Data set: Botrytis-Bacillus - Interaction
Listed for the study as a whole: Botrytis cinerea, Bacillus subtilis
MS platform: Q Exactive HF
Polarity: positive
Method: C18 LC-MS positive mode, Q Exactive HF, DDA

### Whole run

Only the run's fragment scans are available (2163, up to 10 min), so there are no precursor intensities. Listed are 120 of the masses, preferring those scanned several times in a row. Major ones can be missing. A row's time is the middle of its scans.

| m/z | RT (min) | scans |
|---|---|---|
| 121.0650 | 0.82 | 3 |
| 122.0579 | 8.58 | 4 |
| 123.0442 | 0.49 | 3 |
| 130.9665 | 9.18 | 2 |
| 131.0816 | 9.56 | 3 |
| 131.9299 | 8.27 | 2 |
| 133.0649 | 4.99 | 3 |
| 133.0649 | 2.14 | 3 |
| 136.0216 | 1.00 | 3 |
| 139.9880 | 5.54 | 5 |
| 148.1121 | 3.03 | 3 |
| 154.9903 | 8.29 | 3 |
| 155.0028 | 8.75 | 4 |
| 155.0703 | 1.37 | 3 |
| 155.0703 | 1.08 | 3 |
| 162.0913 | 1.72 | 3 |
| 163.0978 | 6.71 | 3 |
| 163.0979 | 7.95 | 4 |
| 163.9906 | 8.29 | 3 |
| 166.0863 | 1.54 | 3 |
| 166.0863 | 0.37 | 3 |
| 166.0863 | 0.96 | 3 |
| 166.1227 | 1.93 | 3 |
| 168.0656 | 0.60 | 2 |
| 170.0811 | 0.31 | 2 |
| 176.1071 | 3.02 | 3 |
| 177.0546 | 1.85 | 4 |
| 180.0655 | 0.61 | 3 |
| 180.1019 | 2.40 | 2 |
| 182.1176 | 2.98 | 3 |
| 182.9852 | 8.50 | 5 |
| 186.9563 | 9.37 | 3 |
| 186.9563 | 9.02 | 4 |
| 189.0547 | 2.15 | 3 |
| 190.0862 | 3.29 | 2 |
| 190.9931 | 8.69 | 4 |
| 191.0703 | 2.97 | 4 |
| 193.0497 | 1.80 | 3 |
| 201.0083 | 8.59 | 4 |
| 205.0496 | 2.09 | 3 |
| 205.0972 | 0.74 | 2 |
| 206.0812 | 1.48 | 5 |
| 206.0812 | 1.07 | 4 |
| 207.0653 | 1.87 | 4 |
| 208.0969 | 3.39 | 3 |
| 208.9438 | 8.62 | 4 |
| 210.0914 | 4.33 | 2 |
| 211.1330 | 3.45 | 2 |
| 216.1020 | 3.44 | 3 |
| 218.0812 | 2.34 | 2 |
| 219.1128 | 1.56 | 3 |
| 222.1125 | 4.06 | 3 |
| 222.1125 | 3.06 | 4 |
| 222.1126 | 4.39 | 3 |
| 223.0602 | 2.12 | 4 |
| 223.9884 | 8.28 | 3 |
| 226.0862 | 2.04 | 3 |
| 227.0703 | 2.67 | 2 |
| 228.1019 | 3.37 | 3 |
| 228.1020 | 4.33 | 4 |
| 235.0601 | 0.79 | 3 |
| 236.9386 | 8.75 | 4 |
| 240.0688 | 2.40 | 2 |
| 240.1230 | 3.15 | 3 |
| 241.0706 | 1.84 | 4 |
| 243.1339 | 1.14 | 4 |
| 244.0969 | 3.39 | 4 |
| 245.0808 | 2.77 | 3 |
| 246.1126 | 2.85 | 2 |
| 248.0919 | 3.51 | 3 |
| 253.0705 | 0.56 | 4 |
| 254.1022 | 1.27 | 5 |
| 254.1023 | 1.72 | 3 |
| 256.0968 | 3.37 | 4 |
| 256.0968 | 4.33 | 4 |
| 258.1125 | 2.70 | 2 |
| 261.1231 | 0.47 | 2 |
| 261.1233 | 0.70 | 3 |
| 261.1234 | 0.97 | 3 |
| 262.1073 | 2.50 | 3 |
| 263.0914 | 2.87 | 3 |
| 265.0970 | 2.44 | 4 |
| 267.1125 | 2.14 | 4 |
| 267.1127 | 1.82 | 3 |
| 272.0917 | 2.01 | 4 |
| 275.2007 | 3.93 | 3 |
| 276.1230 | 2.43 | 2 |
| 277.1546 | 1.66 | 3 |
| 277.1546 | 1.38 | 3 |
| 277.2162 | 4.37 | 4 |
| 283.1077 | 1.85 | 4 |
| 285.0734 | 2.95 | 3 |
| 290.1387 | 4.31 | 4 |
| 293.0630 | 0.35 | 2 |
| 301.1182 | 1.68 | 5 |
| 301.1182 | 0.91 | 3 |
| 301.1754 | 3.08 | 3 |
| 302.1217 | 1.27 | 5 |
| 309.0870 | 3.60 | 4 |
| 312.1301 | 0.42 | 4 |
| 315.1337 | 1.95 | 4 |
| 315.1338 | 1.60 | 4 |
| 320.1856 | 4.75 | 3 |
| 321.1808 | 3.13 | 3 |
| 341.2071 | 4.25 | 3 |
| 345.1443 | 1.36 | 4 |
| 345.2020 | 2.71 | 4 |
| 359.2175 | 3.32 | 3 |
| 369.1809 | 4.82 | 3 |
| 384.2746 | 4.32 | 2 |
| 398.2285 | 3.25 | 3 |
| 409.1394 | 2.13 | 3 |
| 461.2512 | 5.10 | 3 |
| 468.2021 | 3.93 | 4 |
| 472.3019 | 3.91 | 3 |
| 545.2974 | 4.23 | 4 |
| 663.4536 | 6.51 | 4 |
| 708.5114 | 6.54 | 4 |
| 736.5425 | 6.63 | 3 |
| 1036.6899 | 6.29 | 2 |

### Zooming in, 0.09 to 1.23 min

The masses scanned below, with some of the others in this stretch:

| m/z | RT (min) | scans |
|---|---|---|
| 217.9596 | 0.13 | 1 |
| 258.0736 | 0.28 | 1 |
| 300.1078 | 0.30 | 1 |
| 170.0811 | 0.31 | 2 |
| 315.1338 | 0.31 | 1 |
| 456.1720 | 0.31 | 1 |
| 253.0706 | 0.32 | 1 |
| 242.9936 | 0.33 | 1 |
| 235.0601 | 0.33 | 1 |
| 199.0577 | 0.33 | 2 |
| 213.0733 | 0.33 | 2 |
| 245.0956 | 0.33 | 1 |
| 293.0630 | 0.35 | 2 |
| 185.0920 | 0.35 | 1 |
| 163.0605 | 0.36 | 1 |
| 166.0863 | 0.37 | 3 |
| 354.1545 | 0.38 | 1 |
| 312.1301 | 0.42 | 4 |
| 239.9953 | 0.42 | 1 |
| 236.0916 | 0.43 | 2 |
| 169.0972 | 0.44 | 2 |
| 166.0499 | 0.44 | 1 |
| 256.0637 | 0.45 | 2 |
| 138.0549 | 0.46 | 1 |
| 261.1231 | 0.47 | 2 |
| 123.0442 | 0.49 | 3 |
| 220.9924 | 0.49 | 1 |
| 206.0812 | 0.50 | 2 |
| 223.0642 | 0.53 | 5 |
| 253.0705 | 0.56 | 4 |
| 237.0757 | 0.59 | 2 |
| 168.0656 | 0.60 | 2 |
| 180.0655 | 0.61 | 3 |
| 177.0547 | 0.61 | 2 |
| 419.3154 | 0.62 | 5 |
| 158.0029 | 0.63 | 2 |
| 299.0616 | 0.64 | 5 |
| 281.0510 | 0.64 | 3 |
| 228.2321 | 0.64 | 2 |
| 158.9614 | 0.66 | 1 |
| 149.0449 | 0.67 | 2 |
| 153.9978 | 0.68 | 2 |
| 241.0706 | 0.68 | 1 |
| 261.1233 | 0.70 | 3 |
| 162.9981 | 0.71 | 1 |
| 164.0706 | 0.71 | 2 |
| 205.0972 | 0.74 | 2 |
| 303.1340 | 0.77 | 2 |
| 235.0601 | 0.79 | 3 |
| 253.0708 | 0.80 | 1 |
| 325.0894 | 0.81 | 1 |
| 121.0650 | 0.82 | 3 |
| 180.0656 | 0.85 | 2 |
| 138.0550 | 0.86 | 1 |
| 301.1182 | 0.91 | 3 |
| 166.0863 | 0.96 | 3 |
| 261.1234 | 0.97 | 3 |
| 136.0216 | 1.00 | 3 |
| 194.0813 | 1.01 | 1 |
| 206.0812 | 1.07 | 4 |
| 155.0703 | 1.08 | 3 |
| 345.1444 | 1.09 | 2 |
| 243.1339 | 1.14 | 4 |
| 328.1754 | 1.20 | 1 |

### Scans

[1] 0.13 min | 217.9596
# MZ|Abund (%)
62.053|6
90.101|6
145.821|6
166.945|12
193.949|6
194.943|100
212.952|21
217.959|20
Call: Likely inorganic or metal-containing ion.

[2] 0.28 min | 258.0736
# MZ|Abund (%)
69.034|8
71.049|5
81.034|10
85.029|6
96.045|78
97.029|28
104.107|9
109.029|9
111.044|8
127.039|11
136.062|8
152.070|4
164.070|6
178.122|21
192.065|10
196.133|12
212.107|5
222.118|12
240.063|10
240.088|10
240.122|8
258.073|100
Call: Precursor loses H2O to 240.063. Tentative formulas, best first: C7H17NO7P+ 0.73. If C7H17NO7P+: assigned product ions: 127.039 C6H7O3+, 111.044 C6H7O2+, 109.029 C6H5O2+, 104.107 C5H14NO+, 97.029 C5H5O2+, 96.045 C5H6NO+, 85.029 C4H5O2+, 81.034 C5H5O+, 71.049 C4H7O+, 69.034 C4H5O+.

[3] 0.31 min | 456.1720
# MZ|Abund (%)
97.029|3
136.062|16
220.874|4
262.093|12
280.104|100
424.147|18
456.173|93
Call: Precursor loses CH4O to 424.147. Fragments with one fitting formula: 136.062 C5H6N5+.

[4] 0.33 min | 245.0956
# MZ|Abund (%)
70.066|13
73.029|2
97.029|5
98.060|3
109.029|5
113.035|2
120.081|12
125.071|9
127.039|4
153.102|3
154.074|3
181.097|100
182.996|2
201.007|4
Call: Tentatively Cyclo(L-Pro-OMet), C[S+]([O-])CCC1NC(=O)C2CCCN2C1=O or a related isomer (C10H16N2O3S, [M+H]+). Class: Carboxylic acids and derivatives.
Annotated peaks: 70.066 C4H8N+; 97.029 C5H5O2+; 109.029 C6H5O2+; 120.081 C8H10N+; 125.071 C6H9N2O+; 127.039 C6H7O3+; 181.097 C9H13N2O2+ (CH4OS lost)

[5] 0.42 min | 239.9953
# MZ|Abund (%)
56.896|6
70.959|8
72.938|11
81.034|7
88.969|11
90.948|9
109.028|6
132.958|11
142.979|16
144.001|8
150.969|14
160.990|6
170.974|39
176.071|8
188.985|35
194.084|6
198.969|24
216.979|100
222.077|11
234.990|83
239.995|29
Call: Likely inorganic or metal-containing ion.

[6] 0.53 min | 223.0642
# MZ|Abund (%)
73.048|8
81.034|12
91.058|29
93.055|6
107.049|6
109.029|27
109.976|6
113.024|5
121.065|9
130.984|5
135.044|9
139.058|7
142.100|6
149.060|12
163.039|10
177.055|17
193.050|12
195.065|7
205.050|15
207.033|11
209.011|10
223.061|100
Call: Fragments with one fitting formula: 121.065 C8H9O+, 107.049 C7H7O+, 93.055 C3H9O3+, 81.034 C5H5O+.

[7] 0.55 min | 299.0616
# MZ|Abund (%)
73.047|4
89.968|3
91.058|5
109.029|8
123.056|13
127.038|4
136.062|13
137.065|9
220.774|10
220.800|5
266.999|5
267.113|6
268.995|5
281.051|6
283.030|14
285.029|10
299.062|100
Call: Precursor loses H2O to 281.051. Fragments with one fitting formula: 136.062 C5H6N5+.

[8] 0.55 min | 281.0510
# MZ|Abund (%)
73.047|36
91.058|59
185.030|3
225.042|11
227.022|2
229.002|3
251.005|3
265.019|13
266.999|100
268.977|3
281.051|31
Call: Likely siloxane background ion.

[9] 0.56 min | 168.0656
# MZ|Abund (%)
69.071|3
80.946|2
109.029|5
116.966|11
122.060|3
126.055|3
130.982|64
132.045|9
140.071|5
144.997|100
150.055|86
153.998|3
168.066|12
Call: Likely formula C8H9NO3 ([M+H]+, ion C8H10NO3+). Much of the strong signal is not assigned to this ion.

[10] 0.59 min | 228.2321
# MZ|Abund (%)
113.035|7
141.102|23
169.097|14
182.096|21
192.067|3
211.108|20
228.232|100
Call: Ion formula probably C14H30NO+. A better scan would help confirm this.

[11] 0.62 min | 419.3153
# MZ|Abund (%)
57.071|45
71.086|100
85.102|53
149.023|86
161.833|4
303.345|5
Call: Likely formula C26H42O4 ([M+H]+, ion C26H43O4+). Class: Benzene and substituted derivatives.
Annotated peaks: 57.071 C4H9+; 71.086 C5H11+; 85.102 C6H13+; 149.023 C8H5O3+

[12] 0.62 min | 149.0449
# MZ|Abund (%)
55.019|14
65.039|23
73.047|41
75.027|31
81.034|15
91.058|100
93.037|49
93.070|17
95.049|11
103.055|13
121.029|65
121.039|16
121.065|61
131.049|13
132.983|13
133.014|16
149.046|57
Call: Fragments with one fitting formula: 95.049 C6H7O+, 81.034 C5H5O+.

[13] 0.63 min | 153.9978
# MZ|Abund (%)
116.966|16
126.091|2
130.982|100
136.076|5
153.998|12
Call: Likely inorganic or metal-containing ion.

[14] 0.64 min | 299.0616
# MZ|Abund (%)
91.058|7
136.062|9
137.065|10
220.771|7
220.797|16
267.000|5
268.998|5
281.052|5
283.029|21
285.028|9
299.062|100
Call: Precursor loses H2O to 281.052. Fragments with one fitting formula: 136.062 C5H6N5+.

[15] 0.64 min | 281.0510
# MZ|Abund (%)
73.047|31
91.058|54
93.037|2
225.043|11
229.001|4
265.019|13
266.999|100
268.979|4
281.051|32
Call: Likely siloxane background ion.

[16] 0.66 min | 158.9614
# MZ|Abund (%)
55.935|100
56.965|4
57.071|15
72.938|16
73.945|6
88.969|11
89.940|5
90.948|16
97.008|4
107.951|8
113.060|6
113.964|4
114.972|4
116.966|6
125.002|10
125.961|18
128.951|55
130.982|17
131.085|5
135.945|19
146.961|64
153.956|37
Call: Likely salt cluster ion.

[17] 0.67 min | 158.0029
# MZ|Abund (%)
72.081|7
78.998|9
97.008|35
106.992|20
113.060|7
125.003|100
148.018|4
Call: Not annotated.

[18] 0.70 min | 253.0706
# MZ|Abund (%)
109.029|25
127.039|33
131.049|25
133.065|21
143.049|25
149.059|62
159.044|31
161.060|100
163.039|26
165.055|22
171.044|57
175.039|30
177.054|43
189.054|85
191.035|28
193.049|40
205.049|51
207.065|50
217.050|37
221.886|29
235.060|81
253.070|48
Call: Likely formula C12H12O6 ([M+H]+, ion C12H13O6+).
Annotated peaks: 109.029 C6H5O2+; 127.039 C6H7O3+; 131.049 C9H7O+; 133.065 C9H9O+; 143.049 C10H7O+; 149.059 C9H9O2+; 159.044 C10H7O2+ (C2H6O4 lost); 161.060 C10H9O2+ (C2H4O4 lost); 163.039 C9H7O3+ (C3H6O3 lost); 165.055 C9H9O3+ (C3H4O3 lost); 171.044 C11H7O2+; 175.039 C10H7O3+ (C2H6O3 lost); 177.054 C10H9O3+ (C2H4O3 lost); 189.054 C11H9O3+ (CH2O2 + H2O lost); 191.035 C10H7O4+ (C2H6O2 lost); 193.049 C10H9O4+ (C2H4O2 lost); 205.049 C11H9O4+ (CH4O2 lost); 207.065 C11H11O4+ (CH2O2 lost); 217.050 C12H9O4+ (2 H2O lost); 235.060 C12H11O5+ (H2O lost); 253.070 C12H13O6+ (precursor)

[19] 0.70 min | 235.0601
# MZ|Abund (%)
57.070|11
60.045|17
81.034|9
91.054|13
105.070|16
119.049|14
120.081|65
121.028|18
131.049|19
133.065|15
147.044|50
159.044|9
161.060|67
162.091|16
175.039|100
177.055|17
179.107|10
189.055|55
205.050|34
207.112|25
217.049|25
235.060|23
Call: Precursor loses CH2O to 205.050, CH2O2 to 189.055, C2H4O2 to 175.039, C2H2O3 to 161.060. Fragments with one fitting formula: 131.049 C9H7O+, 119.049 C8H7O+, 105.070 C8H9+, 91.054 C7H7+, 81.034 C5H5O+, 57.070 C4H9+.

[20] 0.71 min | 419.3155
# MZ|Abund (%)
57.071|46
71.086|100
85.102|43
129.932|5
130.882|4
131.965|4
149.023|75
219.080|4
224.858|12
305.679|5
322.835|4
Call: Likely formula C26H42O4 ([M+H]+, ion C26H43O4+). Class: Benzene and substituted derivatives.
Annotated peaks: 57.071 C4H9+; 71.086 C5H11+; 85.102 C6H13+; 149.023 C8H5O3+

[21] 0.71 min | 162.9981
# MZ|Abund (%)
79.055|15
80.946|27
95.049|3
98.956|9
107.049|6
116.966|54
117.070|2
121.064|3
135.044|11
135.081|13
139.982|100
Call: Likely inorganic or metal-containing ion.

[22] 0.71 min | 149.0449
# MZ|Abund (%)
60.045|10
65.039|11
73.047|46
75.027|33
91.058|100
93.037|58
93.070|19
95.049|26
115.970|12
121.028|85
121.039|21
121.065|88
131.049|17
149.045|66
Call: Fragments with one fitting formula: 95.049 C6H7O+.

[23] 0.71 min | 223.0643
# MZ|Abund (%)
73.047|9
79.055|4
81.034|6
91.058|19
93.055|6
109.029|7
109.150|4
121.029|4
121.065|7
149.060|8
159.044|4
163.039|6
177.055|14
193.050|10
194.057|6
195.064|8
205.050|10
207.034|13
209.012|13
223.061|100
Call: Fragments with one fitting formula: 121.065 C8H9O+, 93.055 C3H9O3+, 81.034 C5H5O+, 79.055 C6H7+.

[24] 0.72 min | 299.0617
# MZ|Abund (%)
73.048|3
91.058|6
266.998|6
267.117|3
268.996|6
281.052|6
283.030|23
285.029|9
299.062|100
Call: Likely metal adduct ion.

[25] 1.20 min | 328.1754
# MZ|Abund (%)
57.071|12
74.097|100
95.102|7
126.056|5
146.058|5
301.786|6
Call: Ion formula probably C16H26NO6+.
Candidates for C16H22O6 [M+NH4]+, with the chance of each: COc1cc(C(=O)OC(C)(C)C)ccc1CC(OC)C(=O)O 12%; none of these 88%
Annotated peaks: 57.071 C4H9+; 74.097 C4H12N+; 126.056 C6H8NO2+

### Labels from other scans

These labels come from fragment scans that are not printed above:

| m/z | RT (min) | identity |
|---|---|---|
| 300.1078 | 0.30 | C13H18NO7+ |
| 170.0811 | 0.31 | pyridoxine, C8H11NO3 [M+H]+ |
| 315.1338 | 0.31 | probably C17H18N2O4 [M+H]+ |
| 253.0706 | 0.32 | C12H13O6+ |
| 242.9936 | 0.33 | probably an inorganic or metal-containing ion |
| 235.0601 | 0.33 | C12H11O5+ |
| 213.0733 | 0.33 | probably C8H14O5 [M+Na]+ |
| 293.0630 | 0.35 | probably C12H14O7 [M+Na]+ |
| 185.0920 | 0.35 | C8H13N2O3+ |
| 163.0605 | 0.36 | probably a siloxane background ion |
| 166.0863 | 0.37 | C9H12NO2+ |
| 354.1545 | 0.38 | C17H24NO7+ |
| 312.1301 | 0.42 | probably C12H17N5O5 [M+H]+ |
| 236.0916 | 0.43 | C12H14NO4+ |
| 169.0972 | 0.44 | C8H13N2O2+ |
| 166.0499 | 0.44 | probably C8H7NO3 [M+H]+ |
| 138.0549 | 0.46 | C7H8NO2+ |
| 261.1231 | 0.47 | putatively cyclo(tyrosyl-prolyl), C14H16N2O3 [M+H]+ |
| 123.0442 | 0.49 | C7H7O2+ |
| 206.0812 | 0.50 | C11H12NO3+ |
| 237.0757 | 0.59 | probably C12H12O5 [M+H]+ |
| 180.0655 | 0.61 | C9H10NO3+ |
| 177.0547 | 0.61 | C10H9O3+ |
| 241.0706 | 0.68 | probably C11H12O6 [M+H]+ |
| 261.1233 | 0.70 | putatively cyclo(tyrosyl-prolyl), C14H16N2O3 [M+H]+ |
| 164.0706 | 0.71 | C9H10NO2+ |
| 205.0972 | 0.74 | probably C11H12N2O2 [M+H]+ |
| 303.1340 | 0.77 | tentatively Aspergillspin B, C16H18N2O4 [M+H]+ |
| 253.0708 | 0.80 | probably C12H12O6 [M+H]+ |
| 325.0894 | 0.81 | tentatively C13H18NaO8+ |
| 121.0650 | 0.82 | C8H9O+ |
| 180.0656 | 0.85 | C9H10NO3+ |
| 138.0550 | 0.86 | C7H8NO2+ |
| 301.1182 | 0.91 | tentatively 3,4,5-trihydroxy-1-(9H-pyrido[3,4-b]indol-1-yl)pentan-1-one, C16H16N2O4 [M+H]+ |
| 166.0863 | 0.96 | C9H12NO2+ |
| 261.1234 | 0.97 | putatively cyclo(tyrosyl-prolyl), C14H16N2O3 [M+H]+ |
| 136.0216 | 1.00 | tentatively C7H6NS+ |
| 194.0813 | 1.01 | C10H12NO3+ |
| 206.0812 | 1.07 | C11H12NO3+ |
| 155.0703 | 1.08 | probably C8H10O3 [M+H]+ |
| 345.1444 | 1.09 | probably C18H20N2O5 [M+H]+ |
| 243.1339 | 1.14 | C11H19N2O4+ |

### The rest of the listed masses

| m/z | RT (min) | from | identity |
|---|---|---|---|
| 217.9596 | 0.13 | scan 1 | probably an inorganic or metal-containing ion |
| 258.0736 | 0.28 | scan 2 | unlabelled |
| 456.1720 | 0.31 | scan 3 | unlabelled |
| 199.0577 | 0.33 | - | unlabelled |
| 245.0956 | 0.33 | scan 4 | tentatively Cyclo(L-Pro-OMet) or an isomer, C10H16N2O3S [M+H]+ |
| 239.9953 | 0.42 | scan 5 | probably an inorganic or metal-containing ion |
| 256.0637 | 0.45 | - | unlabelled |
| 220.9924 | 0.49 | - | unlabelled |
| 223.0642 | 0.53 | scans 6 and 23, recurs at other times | unlabelled (perhaps background, or a peak's tail) |
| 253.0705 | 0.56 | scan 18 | probably C12H12O6 [M+H]+ |
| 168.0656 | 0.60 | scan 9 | probably C8H9NO3 [M+H]+ (the spectrum may be mixed) |
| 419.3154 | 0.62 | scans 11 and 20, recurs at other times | probably C26H42O4 [M+H]+ (perhaps background, or a peak's tail) |
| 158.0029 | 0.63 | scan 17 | unlabelled |
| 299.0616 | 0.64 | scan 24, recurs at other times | probably a metal adduct ion (perhaps background, or a peak's tail) |
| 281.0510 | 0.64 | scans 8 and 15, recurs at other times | probably a siloxane background ion (perhaps background, or a peak's tail) |
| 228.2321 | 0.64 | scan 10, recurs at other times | tentatively C14H30NO+ (perhaps background, or a peak's tail) |
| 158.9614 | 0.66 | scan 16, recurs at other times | probably a salt cluster ion (perhaps background, or a peak's tail) |
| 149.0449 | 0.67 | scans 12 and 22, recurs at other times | unlabelled (perhaps background, or a peak's tail) |
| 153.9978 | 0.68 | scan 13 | probably an inorganic or metal-containing ion |
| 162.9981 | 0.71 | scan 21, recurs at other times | probably an inorganic or metal-containing ion (perhaps background, or a peak's tail) |
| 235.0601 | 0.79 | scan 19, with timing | probably [M+H-H2O]+ of the molecule that gives 253.0708 (C12H12O6) |
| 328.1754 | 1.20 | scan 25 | tentatively C16H26NO6+ |

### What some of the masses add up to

- At 0.80 min, 2 masses probably come from one molecule, C12H12O6: 253.0708 [M+H]+ and 235.0601 [M+H-H2O]+.